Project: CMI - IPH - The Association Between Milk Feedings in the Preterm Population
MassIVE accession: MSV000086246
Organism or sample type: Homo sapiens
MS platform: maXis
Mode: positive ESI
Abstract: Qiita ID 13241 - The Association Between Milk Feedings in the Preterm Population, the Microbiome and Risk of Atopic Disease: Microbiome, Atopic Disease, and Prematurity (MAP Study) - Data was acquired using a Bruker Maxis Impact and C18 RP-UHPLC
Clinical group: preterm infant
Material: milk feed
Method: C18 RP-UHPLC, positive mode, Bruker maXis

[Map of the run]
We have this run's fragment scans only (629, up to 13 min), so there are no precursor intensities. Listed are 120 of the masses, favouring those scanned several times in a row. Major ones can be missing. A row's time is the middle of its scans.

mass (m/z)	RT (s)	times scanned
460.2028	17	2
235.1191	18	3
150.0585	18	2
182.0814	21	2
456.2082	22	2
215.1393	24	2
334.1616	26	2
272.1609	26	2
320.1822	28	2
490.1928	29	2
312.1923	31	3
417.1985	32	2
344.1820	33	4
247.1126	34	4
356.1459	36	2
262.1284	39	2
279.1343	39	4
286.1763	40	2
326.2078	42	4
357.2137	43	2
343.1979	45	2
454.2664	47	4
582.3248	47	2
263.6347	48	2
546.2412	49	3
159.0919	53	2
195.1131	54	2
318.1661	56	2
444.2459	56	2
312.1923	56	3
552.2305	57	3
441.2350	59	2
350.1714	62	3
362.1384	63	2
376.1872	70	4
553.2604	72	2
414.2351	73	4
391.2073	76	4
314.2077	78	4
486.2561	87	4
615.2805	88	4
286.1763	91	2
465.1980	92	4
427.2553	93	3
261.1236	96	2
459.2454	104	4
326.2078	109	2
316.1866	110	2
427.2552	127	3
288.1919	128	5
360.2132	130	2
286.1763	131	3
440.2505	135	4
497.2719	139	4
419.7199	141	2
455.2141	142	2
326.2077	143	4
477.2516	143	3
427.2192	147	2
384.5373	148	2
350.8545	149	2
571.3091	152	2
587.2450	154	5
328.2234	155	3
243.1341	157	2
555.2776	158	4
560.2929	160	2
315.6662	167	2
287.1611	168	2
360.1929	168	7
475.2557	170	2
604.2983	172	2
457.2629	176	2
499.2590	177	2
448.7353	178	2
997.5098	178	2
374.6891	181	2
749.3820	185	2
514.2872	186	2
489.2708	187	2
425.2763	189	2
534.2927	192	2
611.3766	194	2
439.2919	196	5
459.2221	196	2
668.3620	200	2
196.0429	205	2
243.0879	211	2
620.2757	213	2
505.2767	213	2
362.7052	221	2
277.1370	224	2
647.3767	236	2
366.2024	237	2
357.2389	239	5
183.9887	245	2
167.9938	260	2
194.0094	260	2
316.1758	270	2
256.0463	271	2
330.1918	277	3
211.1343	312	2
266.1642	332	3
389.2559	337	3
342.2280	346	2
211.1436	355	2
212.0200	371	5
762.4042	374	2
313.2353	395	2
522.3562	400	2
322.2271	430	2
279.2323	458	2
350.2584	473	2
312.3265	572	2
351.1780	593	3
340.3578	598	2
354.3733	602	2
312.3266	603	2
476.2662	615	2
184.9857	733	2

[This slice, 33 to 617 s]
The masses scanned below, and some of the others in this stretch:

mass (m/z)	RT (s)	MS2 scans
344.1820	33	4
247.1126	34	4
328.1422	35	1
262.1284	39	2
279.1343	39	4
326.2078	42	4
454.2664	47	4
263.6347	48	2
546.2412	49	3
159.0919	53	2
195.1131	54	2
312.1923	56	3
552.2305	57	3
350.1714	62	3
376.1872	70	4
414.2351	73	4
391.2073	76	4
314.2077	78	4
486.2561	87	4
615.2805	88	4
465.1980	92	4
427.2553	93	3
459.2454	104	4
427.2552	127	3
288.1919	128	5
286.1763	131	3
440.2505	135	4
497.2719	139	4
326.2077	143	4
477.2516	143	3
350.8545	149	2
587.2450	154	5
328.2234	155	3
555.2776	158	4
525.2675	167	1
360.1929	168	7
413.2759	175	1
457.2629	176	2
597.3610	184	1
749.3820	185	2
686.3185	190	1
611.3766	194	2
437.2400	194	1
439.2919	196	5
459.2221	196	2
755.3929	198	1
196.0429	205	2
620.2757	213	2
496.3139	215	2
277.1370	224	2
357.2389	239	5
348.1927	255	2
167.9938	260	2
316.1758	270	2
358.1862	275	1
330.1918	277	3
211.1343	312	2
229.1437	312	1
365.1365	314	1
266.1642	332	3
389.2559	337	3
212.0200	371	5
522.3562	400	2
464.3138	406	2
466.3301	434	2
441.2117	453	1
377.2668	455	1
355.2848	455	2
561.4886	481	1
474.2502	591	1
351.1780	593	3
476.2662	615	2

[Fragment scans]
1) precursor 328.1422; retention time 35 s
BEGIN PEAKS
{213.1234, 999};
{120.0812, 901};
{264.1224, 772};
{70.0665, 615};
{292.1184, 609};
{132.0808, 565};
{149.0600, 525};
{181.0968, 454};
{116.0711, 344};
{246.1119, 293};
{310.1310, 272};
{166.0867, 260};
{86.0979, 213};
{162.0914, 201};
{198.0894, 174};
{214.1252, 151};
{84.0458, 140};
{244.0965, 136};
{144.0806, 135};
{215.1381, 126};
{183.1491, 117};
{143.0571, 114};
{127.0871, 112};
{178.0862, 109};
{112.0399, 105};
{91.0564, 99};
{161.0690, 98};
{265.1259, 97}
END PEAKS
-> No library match. Formula: undetermined. Precursor loses H2O to 310.1310. Fragments with one fitting formula: 166.0867 C9H12NO2+, 162.0914 C10H12NO+, 132.0808 C9H10N+, 127.0871 C6H11N2O+, 120.0812 C8H10N+, 116.0711 C5H10NO2+, 112.0399 C5H6NO2+. Commonly read as 120.0812 (phenylalanine immonium), though other structures fit.

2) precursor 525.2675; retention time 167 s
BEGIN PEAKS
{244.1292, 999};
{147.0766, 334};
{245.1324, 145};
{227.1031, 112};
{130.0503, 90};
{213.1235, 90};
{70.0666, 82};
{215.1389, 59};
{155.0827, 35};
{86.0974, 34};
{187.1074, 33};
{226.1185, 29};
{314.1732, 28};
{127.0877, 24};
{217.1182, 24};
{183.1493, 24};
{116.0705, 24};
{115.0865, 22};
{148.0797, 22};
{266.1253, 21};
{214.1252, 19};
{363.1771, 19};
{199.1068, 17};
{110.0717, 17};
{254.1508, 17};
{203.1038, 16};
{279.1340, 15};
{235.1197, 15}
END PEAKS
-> Composition C23H37N6O8+; not identified further. Class: Polypeptides.
Annotated peaks:
  m/z 130.0503 C5H8NO3+
  m/z 147.0766 C5H11N2O3+
  m/z 213.1235 C10H17N2O3+
  m/z 215.1389 C10H19N2O3+
  m/z 227.1031 C10H15N2O4+
  m/z 244.1292 C10H18N3O4+

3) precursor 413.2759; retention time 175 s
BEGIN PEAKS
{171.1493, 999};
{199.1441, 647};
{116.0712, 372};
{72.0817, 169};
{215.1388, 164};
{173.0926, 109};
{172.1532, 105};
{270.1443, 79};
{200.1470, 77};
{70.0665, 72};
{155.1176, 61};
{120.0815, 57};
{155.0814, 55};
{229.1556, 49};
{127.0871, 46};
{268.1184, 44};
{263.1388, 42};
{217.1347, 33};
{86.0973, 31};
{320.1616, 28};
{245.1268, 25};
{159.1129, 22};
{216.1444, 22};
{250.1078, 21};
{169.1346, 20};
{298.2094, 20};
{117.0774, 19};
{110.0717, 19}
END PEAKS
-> C20H37N4O5+; most likely C20H36N4O5 as [M+H]+. No structure assigned. Class: Polypeptides.
Ranked candidates for C20H36N4O5 [M+H]+:
  CC(C)C(N)C(=O)NC(C(=O)NC(C(=O)N1CCCC1C(=O)O)C(C)C)C(C)C (in silico) 0.19
  something else 0.81
Annotated peaks:
  m/z 72.0817 C4H10N+
  m/z 116.0712 C5H10NO2+
  m/z 120.0815 C8H10N+
  m/z 127.0871 C6H11N2O+
  m/z 155.0814 C7H11N2O2+
  m/z 155.1176 C8H15N2O+
  m/z 171.1493 C9H19N2O+
  m/z 173.0926 C7H13N2O3+
  m/z 199.1441 C10H19N2O2+
  m/z 215.1388 C10H19N2O3+
  m/z 229.1556 C11H21N2O3+
  m/z 268.1184 C13H18NO5+

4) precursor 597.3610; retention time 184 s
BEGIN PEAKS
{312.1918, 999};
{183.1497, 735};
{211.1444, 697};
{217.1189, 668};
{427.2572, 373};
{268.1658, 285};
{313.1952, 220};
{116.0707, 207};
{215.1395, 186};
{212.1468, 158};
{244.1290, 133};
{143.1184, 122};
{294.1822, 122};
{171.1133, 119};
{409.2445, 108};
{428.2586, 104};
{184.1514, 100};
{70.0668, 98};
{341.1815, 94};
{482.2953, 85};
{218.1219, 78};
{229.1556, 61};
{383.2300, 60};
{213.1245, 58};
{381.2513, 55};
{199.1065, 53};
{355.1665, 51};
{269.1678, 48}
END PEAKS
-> C28H49N6O8+; most likely C28H48N6O8 as [M+H]+. No structure assigned. Class: Polypeptides.
Annotated peaks:
  m/z 116.0707 C5H10NO2+
  m/z 143.1184 C7H15N2O+
  m/z 171.1133 C8H15N2O2+
  m/z 183.1497 C10H19N2O+
  m/z 211.1444 C11H19N2O2+
  m/z 213.1245 C10H17N2O3+
  m/z 215.1395 C10H19N2O3+
  m/z 217.1189 C9H17N2O4+
  m/z 229.1556 C11H21N2O3+
  m/z 244.1290 C10H18N3O4+
  m/z 268.1658 C13H22N3O3+
  m/z 294.1822 C15H24N3O3+
  m/z 312.1918 C15H26N3O4+
  m/z 381.2513 C19H33N4O4+
  m/z 383.2300 C18H31N4O5+
  m/z 409.2445 C20H33N4O5+

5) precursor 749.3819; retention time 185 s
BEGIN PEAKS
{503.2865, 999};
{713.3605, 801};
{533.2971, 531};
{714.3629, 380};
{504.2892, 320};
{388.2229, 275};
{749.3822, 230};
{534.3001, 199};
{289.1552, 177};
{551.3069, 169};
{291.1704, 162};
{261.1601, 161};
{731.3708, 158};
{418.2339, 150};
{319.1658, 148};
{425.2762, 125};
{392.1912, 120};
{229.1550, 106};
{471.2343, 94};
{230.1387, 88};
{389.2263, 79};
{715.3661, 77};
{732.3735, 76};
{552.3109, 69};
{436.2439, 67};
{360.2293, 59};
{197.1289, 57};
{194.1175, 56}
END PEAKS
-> Ion C35H51F2N8O8+; neutral C35H50F2N8O8, RDBE 14; structure open.
Annotated peaks:
  m/z 194.1175 C11H16NO2+
  m/z 197.1289 C10H17N2O2+
  m/z 229.1550 C11H21N2O3+
  m/z 418.2339 C22H32N3O5+
  m/z 713.3605 C35H47F2N8O6+
  m/z 731.3708 C35H49F2N8O7+
  m/z 749.3822 C35H51F2N8O8+ (precursor)

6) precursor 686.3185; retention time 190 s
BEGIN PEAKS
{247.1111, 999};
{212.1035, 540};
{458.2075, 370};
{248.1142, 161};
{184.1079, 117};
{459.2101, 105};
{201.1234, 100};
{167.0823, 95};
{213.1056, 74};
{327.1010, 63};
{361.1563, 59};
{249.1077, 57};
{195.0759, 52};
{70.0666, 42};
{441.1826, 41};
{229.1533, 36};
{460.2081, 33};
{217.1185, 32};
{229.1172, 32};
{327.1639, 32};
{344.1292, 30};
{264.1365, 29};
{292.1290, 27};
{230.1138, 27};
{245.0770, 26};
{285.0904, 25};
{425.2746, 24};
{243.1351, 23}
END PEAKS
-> C29H48N7O10S+; most likely C29H47N7O10S as [M+H]+. No structure assigned.
Annotated peaks:
  m/z 167.0823 C8H11N2O2+
  m/z 184.1079 C8H14N3O2+
  m/z 201.1234 C9H17N2O3+
  m/z 212.1035 C9H14N3O3+

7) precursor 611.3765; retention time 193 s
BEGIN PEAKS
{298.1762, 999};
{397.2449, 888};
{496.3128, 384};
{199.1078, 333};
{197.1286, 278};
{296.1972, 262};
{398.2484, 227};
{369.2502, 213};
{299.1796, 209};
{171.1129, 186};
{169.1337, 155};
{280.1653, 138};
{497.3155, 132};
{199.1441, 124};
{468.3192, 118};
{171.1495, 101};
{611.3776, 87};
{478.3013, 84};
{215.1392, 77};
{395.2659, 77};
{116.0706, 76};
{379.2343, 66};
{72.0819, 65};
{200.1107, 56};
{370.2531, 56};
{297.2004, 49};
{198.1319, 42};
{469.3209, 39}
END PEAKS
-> C29H51N6O8+; most likely C29H50N6O8 as [M+H]+. No structure assigned. Class: Polypeptides.
Ranked candidates for C29H50N6O8 [M+H]+:
  CC(C)C(NC(=O)C(NC(=O)C1CCCN1C(=O)C(N)C(C)O)C(C)C)C(=O)NC(C(=O)N1CCCC1C(=O)O)C(C)C (in silico) 0.19
  something else 0.81
Annotated peaks:
  m/z 72.0819 C4H10N+
  m/z 116.0706 C5H10NO2+
  m/z 169.1337 C9H17N2O+
  m/z 171.1129 C8H15N2O2+
  m/z 171.1495 C9H19N2O+
  m/z 197.1286 C10H17N2O2+
  m/z 199.1078 C9H15N2O3+
  m/z 199.1441 C10H19N2O2+
  m/z 215.1392 C10H19N2O3+
  m/z 280.1653 C12H20N6O2+•
  m/z 296.1972 C15H26N3O3+
  m/z 298.1762 C14H24N3O4+
  m/z 397.2449 C19H33N4O5+
  m/z 468.3192 C23H42N5O5+
  m/z 496.3128 C24H42N5O6+
  m/z 611.3776 C29H51N6O8+ (precursor)

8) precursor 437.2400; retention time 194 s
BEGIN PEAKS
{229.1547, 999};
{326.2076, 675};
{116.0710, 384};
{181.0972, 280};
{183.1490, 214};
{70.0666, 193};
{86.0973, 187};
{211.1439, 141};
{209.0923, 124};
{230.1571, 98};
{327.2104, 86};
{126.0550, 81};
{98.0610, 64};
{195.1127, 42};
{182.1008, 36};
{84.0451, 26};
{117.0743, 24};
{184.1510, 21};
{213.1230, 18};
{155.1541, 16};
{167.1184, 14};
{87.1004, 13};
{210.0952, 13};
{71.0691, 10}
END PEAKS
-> C21H33N4O6+; most likely C21H32N4O6 as [M+H]+. No structure assigned. Class: Polypeptides.
Ranked candidates for C21H32N4O6 [M+H]+:
  CC(C)CC(NC(=O)C1CCCN1C(=O)C1CCC(=O)N1)C(=O)N1CCCC1C(=O)O (in silico) 0.08
  CCC(C)C(NC(=O)C1CCCN1C(=O)C1CCCN1C(=O)C1CCC(=O)N1)C(=O)O (in silico) 0.04
  something else 0.88
Annotated peaks:
  m/z 86.0973 C5H12N+
  m/z 98.0610 C5H8NO+
  m/z 116.0710 C5H10NO2+
  m/z 126.0550 C6H8NO2+
  m/z 181.0972 C9H13N2O2+
  m/z 183.1490 C10H19N2O+
  m/z 195.1127 C10H15N2O2+
  m/z 209.0923 C10H13N2O3+
  m/z 211.1439 C11H19N2O2+
  m/z 229.1547 C11H21N2O3+
  m/z 326.2076 C16H28N3O4+

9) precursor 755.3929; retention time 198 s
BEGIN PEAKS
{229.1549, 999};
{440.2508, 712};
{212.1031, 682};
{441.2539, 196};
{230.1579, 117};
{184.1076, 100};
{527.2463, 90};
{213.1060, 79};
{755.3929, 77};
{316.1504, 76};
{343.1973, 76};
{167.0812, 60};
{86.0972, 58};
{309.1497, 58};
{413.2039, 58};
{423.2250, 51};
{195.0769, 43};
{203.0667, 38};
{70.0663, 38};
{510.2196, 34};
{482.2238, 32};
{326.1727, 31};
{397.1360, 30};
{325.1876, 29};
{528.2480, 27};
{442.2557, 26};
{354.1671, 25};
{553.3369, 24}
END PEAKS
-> C33H55N8O12+; most likely C33H54N8O12 as [M+H]+. No structure assigned.
Annotated peaks:
  m/z 86.0972 C5H12N+
  m/z 167.0812 C8H11N2O2+
  m/z 184.1076 C8H14N3O2+
  m/z 195.0769 C9H11N2O3+
  m/z 212.1031 C9H14N3O3+
  m/z 229.1549 C11H21N2O3+
  m/z 309.1497 C20H21O3+
  m/z 316.1504 C13H22N3O6+
  m/z 343.1973 C14H31O9+
  m/z 423.2250 C20H31N4O6+
  m/z 527.2463 C22H35N6O9+
  m/z 755.3929 C33H55N8O12+ (precursor)

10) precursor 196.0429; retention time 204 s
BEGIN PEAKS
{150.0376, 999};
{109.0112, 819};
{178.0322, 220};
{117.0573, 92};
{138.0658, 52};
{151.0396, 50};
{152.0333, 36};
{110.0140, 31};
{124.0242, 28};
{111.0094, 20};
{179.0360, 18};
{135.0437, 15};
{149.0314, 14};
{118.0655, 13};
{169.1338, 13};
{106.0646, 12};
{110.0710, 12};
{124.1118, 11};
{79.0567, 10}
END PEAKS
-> C9H10NO2S+; most likely C9H9NO2S as [M+H]+. No structure assigned.
Ranked candidates for C9H9NO2S [M+H]+:
  3-(2-hydroxyethyl)-1,3-benzothiazol-2-one, O=c1sc2ccccc2n1CCO 0.11
  something else 0.89
Annotated peaks:
  m/z 109.0112 C6H5S+
  m/z 150.0376 C8H8NS+
  m/z 178.0322 C9H8NOS+

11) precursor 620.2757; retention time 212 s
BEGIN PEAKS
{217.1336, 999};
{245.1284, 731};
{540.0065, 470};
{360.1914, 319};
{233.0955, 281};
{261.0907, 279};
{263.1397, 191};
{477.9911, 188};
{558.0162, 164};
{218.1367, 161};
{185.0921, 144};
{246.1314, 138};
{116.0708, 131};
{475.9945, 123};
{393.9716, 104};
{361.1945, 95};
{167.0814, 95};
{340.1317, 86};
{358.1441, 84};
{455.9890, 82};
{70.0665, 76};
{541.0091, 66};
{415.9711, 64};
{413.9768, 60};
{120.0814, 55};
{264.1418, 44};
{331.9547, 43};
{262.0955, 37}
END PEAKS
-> C29H42N5O8S+; most likely C29H41N5O8S as [M+H]+. No structure assigned. Class: Polypeptides.
Ranked candidates for C29H41N5O8S [M+H]+:
  CSCCC(NC(=O)C(N)CCC(=O)O)C(=O)N1CCCC1C(=O)NC(Cc1ccccc1)C(=O)N1CCCC1C(=O)O (in silico) 0.23
  something else 0.77
Annotated peaks:
  m/z 116.0708 C5H10NO2+
  m/z 120.0814 C8H10N+
  m/z 167.0814 C8H11N2O2+
  m/z 185.0921 C8H13N2O3+
  m/z 217.1336 C13H17N2O+
  m/z 233.0955 C9H17N2O3S+
  m/z 245.1284 C14H17N2O2+
  m/z 263.1397 C14H19N2O3+
  m/z 358.1441 C15H24N3O5S+
  m/z 360.1914 C11H30N5O6S+

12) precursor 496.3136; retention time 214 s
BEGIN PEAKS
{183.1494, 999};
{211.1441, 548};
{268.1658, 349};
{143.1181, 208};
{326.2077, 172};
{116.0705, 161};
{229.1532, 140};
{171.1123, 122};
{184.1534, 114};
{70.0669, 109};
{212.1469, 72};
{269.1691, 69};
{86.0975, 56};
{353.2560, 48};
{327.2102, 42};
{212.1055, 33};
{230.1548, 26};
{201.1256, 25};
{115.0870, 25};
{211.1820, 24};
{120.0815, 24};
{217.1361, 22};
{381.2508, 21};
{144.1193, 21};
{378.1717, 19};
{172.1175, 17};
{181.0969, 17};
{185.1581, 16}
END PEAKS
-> C24H42N5O6+; most likely C24H41N5O6 as [M+H]+. No structure assigned.
Annotated peaks:
  m/z 86.0975 C5H12N+
  m/z 116.0705 C5H10NO2+
  m/z 143.1181 C7H15N2O+
  m/z 183.1494 C10H19N2O+
  m/z 211.1441 C11H19N2O2+
  m/z 268.1658 C13H22N3O3+
  m/z 326.2077 C16H28N3O4+
  m/z 353.2560 C18H33N4O3+

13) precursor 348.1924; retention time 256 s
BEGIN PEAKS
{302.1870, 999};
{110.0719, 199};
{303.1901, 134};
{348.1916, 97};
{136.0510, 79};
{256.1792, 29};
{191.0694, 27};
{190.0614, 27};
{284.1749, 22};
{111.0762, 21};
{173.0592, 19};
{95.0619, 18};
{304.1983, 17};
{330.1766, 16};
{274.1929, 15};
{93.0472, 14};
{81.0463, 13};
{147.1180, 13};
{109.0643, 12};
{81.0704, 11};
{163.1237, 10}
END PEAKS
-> Best ion formula, uncertain: C18H26N3O4+.
Annotated peaks:
  m/z 110.0719 C5H8N3+
  m/z 136.0510 C6H6N3O+
  m/z 302.1870 C17H24N3O2+
  m/z 348.1916 C18H26N3O4+ (precursor)

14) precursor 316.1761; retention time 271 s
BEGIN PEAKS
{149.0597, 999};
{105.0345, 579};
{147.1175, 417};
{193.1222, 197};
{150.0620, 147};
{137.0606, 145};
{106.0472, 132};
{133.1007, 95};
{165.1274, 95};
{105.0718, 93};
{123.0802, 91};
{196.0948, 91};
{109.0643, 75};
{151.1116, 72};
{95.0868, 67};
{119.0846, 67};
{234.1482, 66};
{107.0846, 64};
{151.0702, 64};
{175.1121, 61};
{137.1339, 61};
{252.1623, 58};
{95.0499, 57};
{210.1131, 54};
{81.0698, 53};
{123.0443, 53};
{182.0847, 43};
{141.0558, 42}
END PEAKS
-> Composition C15H26NO6+; not identified further.
Annotated peaks:
  m/z 81.0698 C6H9+
  m/z 95.0499 C6H7O+
  m/z 105.0345 C7H5O+
  m/z 109.0643 C7H9O+
  m/z 123.0443 C7H7O2+
  m/z 123.0802 C8H11O+
  m/z 133.1007 C10H13+
  m/z 137.0606 C8H9O2+
  m/z 141.0558 C7H9O3+
  m/z 147.1175 C11H15+
  m/z 149.0597 C9H9O2+
  m/z 151.1116 C10H15O+
  m/z 165.1274 C11H17O+
  m/z 175.1121 C12H15O+
  m/z 193.1222 C12H17O2+
  m/z 210.1131 C11H16NO3+

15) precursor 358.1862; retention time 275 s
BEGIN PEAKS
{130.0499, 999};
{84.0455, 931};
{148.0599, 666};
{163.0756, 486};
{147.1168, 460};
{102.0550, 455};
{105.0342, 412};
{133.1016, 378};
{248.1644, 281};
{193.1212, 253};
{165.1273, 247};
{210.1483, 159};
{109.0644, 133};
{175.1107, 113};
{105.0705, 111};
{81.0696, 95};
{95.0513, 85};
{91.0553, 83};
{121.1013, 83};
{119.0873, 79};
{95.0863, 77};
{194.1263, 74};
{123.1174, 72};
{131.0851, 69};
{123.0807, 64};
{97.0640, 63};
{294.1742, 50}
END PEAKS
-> Composition C17H28NO7+; not identified further. Class: Carboxylic acids and derivatives.
Annotated peaks:
  m/z 81.0696 C6H9+
  m/z 84.0455 C4H6NO+
  m/z 91.0553 C7H7+
  m/z 95.0863 C7H11+
  m/z 102.0550 C4H8NO2+
  m/z 105.0342 C7H5O+
  m/z 105.0705 C8H9+
  m/z 109.0644 C7H9O+
  m/z 121.1013 C9H13+
  m/z 123.0807 C8H11O+
  m/z 123.1174 C9H15+
  m/z 130.0499 C5H8NO3+
  m/z 131.0851 C10H11+
  m/z 133.1016 C10H13+
  m/z 147.1168 C11H15+
  m/z 148.0599 C5H10NO4+
  m/z 163.0756 C10H11O2+
  m/z 165.1273 C11H17O+
  m/z 248.1644 C15H22NO2+

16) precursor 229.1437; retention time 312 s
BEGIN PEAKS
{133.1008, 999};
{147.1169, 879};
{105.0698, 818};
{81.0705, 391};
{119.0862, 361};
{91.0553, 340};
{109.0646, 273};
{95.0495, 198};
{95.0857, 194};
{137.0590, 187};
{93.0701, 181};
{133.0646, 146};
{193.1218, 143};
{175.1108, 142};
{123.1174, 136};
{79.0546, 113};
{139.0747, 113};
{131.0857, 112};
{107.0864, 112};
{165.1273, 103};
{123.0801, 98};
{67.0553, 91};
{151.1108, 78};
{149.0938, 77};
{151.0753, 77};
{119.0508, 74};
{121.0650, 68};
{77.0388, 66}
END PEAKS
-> C12H21O4+; most likely C12H20O4 as [M+H]+. No structure assigned.
Annotated peaks:
  m/z 67.0553 C5H7+
  m/z 77.0388 C6H5+
  m/z 79.0546 C6H7+
  m/z 81.0705 C6H9+
  m/z 91.0553 C7H7+
  m/z 93.0701 C7H9+
  m/z 95.0495 C6H7O+
  m/z 95.0857 C7H11+
  m/z 105.0698 C8H9+
  m/z 107.0864 C8H11+
  m/z 109.0646 C7H9O+
  m/z 119.0862 C9H11+
  m/z 121.0650 C8H9O+
  m/z 123.0801 C8H11O+
  m/z 123.1174 C9H15+
  m/z 131.0857 C10H11+
  m/z 133.0646 C9H9O+
  m/z 133.1008 C10H13+
  m/z 147.1169 C11H15+
  m/z 151.0753 C9H11O2+
  m/z 165.1273 C11H17O+
  m/z 193.1218 C12H17O2+

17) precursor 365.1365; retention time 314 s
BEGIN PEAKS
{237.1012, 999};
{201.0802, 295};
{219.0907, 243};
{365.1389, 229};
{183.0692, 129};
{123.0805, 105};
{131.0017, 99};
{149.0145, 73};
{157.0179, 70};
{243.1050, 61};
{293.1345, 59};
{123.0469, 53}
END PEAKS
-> Composition C20H22NaO5+; not identified further. Another ion of the same compound would help confirm this. Much of the strong signal is not assigned to this ion.

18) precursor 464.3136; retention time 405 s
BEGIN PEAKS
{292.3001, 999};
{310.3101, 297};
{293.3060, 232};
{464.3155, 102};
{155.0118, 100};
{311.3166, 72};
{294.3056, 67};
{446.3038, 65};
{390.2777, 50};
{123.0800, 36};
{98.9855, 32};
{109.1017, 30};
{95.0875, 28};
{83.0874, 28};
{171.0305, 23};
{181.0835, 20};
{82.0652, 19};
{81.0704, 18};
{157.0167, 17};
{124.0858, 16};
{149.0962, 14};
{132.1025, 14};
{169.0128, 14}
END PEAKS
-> C23H47NO6P+; most likely C23H46NO6P as [M+H]+. No structure assigned. Class: Glycerophospholipids.
Ranked candidates for C23H46NO6P [M+H]+:
  CCCCCC=CCC=CCCCCCCCCNCCOP(=O)(O)OCC(O)CO (in silico) 0.14
  something else 0.86
Annotated peaks:
  m/z 292.3001 C20H38N+
  m/z 390.2777 C20H41NO4P+
  m/z 446.3038 C23H45NO5P+
  m/z 464.3155 C23H47NO6P+ (precursor)

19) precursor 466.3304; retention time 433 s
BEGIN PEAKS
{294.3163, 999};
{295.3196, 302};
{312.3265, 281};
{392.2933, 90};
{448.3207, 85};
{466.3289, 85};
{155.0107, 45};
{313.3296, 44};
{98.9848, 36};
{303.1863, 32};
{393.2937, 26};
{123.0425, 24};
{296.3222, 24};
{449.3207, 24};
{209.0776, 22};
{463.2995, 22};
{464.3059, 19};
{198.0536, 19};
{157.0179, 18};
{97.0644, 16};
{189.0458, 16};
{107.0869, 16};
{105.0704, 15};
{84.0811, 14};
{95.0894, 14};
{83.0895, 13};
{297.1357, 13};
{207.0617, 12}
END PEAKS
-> C23H49NO6P+; most likely C23H48NO6P as [M+H]+. No structure assigned. Class: Glycerophospholipids.
Ranked candidates for C23H48NO6P [M+H]+:
  CCCCCCCCC=CCCCCCCCCNCCOP(=O)(O)OCC(O)CO (in silico) 0.09
  something else 0.91
Annotated peaks:
  m/z 155.0107 C3H8O5P+
  m/z 294.3163 C20H40N+
  m/z 312.3265 C20H42NO+
  m/z 392.2933 C20H43NO4P+
  m/z 448.3207 C23H47NO5P+
  m/z 466.3289 C23H49NO6P+ (precursor)

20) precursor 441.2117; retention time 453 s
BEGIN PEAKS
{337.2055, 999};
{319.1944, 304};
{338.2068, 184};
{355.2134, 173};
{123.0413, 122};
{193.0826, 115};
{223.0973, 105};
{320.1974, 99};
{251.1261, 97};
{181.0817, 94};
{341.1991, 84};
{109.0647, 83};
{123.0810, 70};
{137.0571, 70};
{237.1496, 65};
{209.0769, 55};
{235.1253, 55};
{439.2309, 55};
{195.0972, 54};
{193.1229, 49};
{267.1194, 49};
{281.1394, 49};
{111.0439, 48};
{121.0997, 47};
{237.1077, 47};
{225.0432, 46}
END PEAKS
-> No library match. Formula: undetermined. Fragments with one fitting formula: 123.0810 C8H11O+, 109.0647 C7H9O+.

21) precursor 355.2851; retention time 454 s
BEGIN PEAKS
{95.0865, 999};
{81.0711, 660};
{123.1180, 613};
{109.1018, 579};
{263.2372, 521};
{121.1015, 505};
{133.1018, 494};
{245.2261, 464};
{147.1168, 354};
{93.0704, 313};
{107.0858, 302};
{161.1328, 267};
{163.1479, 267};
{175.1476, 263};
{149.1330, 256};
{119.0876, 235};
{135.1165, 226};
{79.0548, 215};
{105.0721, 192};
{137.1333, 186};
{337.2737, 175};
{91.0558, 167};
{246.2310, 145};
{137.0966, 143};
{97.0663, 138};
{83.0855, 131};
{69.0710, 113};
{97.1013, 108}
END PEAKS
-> Composition C21H39O4+; not identified further.
Annotated peaks:
  m/z 69.0710 C5H9+
  m/z 79.0548 C6H7+
  m/z 81.0711 C6H9+
  m/z 83.0855 C6H11+
  m/z 93.0704 C7H9+
  m/z 95.0865 C7H11+
  m/z 97.1013 C7H13+
  m/z 107.0858 C8H11+
  m/z 109.1018 C8H13+
  m/z 121.1015 C9H13+
  m/z 123.1180 C9H15+
  m/z 133.1018 C10H13+
  m/z 135.1165 C10H15+
  m/z 137.0966 C9H13O+
  m/z 137.1333 C10H17+
  m/z 147.1168 C11H15+
  m/z 149.1330 C11H17+
  m/z 161.1328 C12H17+
  m/z 163.1479 C12H19+
  m/z 175.1476 C13H19+
  m/z 245.2261 C18H29+
  m/z 263.2372 C18H31O+
  m/z 337.2737 C21H37O3+

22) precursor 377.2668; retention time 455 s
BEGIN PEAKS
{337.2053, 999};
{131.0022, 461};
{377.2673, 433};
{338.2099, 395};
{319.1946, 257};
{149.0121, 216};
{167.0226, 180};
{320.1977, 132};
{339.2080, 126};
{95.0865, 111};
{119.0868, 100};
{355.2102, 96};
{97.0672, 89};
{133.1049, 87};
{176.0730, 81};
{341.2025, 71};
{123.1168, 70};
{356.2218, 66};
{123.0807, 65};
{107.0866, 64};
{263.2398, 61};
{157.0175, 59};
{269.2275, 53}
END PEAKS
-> Composition C21H38NaO4+; not identified further. Another ion of the same compound would help confirm this. Much of the strong signal is not assigned to this ion.

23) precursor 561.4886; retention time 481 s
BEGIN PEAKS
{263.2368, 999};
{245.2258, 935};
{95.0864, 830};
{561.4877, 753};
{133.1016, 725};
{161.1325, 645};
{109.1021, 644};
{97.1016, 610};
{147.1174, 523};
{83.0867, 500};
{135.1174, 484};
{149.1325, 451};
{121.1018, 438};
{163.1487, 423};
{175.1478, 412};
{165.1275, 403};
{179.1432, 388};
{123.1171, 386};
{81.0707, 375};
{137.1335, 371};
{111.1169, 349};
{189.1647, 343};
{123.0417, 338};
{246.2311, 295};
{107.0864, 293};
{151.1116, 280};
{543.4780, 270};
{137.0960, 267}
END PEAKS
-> Composition C36H65O4+; not identified further. Class: Fatty Acyls.
Annotated peaks:
  m/z 81.0707 C6H9+
  m/z 83.0867 C6H11+
  m/z 95.0864 C7H11+
  m/z 97.1016 C7H13+
  m/z 107.0864 C8H11+
  m/z 109.1021 C8H13+
  m/z 111.1169 C8H15+
  m/z 121.1018 C9H13+
  m/z 123.1171 C9H15+
  m/z 133.1016 C10H13+
  m/z 135.1174 C10H15+
  m/z 137.0960 C9H13O+
  m/z 137.1335 C10H17+
  m/z 147.1174 C11H15+
  m/z 149.1325 C11H17+
  m/z 151.1116 C10H15O+
  m/z 161.1325 C12H17+
  m/z 163.1487 C12H19+
  m/z 165.1275 C11H17O+
  m/z 175.1478 C13H19+
  m/z 179.1432 C12H19O+
  m/z 189.1647 C14H21+
  m/z 263.2368 C18H31O+
  m/z 543.4780 C36H63O3+
  m/z 561.4877 C36H65O4+ (precursor)

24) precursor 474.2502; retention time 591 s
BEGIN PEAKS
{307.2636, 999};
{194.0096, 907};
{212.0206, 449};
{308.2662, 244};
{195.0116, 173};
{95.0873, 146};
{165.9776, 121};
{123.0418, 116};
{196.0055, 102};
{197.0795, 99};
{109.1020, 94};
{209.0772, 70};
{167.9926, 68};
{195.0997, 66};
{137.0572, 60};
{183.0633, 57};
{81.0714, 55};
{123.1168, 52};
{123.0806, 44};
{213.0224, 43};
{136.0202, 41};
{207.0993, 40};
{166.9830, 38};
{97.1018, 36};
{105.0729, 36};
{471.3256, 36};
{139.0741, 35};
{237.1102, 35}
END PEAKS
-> C27H40NO2S2+; most likely C27H39NO2S2 as [M+H]+. No structure assigned.
Ranked candidates for C27H39NO2S2 [M+H]+:
  CCCCCC=CCC=CCCCCCCCC(=O)OCCSc1nc2ccccc2s1 (in silico) 0.22
  something else 0.78
Annotated peaks:
  m/z 109.1020 C8H13+
  m/z 123.0806 C8H11O+
  m/z 123.1168 C9H15+
  m/z 165.9776 C7H4NS2+
  m/z 194.0096 C9H8NS2+
  m/z 212.0206 C9H10NOS2+
  m/z 307.2636 C20H35O2+

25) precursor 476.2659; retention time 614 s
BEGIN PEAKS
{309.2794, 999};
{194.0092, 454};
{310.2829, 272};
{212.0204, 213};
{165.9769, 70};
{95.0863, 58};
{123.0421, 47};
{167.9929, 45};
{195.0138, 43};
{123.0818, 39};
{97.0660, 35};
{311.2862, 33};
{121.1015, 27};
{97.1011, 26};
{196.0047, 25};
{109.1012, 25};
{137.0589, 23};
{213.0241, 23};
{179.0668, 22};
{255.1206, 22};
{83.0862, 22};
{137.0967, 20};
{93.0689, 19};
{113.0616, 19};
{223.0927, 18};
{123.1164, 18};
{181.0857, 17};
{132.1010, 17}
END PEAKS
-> C27H42NO2S2+; most likely C27H41NO2S2 as [M+H]+. No structure assigned. Class: Benzothiazoles.
Ranked candidates for C27H41NO2S2 [M+H]+:
  CCCCCCCCC=CCCCCCCCC(=O)OCCSc1nc2ccccc2s1 (in silico) 0.22
  something else 0.78
Annotated peaks:
  m/z 95.0863 C7H11+
  m/z 194.0092 C9H8NS2+
  m/z 212.0204 C9H10NOS2+
  m/z 309.2794 C20H37O2+

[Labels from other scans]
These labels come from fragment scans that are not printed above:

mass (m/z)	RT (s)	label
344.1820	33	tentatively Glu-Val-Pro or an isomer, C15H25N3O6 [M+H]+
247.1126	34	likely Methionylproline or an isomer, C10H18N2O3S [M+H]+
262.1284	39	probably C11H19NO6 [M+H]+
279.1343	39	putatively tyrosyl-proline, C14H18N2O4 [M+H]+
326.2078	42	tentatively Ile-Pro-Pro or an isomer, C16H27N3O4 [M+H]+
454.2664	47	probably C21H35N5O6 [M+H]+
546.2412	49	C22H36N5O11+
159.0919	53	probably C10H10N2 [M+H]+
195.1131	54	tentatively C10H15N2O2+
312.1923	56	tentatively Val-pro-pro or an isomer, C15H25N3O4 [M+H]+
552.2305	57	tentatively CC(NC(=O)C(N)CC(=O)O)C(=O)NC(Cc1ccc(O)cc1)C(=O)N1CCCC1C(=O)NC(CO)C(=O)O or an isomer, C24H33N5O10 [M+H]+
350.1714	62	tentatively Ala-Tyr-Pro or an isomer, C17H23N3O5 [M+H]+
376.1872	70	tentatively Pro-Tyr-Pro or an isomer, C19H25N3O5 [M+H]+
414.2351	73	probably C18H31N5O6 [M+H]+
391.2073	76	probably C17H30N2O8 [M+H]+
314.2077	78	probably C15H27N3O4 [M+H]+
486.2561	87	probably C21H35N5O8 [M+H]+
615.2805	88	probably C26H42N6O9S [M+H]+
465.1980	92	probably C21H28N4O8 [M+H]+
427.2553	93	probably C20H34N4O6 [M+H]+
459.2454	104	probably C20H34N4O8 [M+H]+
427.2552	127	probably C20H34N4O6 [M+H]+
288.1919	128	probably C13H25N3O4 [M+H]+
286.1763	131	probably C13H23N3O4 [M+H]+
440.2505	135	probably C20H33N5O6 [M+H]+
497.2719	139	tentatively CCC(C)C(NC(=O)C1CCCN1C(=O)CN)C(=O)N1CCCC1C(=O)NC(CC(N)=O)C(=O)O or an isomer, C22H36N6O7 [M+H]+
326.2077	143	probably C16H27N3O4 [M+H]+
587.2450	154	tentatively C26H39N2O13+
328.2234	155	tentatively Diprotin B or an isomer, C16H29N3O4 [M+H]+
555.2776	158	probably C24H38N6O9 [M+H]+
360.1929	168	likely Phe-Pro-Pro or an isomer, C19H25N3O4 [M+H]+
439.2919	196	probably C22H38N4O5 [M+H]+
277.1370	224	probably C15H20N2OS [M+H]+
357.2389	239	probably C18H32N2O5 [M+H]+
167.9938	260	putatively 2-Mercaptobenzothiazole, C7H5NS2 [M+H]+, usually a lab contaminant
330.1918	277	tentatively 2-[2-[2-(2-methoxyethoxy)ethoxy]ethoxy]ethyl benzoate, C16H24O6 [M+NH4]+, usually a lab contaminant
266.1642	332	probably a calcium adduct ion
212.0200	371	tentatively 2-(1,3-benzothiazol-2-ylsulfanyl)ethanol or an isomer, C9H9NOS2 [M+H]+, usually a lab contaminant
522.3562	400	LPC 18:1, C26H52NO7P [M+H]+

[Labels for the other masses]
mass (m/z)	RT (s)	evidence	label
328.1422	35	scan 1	no label
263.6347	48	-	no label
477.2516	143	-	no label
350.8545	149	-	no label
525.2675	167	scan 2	C23H37N6O8+
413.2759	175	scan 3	probably C20H36N4O5 [M+H]+
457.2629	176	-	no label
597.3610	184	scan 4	probably C28H48N6O8 [M+H]+
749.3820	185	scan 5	C35H51F2N8O8+
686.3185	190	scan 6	probably C29H47N7O10S [M+H]+
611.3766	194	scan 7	probably C29H50N6O8 [M+H]+
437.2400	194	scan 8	probably C21H32N4O6 [M+H]+
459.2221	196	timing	probably [M+Na]+ of the molecule that gives 437.2400 (C21H32N4O6)
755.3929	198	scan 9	probably C33H54N8O12 [M+H]+
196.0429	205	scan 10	probably C9H9NO2S [M+H]+
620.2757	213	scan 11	probably C29H41N5O8S [M+H]+
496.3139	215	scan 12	probably C24H41N5O6 [M+H]+
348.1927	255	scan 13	tentatively C18H26N3O4+
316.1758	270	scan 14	C15H26NO6+
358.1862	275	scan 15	C17H28NO7+
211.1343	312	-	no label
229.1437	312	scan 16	probably C12H20O4 [M+H]+
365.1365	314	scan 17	probably C20H22NaO5+ (the spectrum may be mixed)
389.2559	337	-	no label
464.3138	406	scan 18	probably C23H46NO6P [M+H]+
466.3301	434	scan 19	probably C23H48NO6P [M+H]+
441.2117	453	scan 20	no label
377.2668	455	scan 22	probably C21H38NaO4+ (the spectrum may be mixed)
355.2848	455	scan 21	C21H39O4+
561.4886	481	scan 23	C36H65O4+
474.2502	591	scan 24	probably C27H39NO2S2 [M+H]+
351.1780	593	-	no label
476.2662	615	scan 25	probably C27H41NO2S2 [M+H]+

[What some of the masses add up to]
- At 194 s, 2 masses probably come from one molecule, C21H32N4O6: 437.2400 [M+H]+ and 459.2221 [M+Na]+.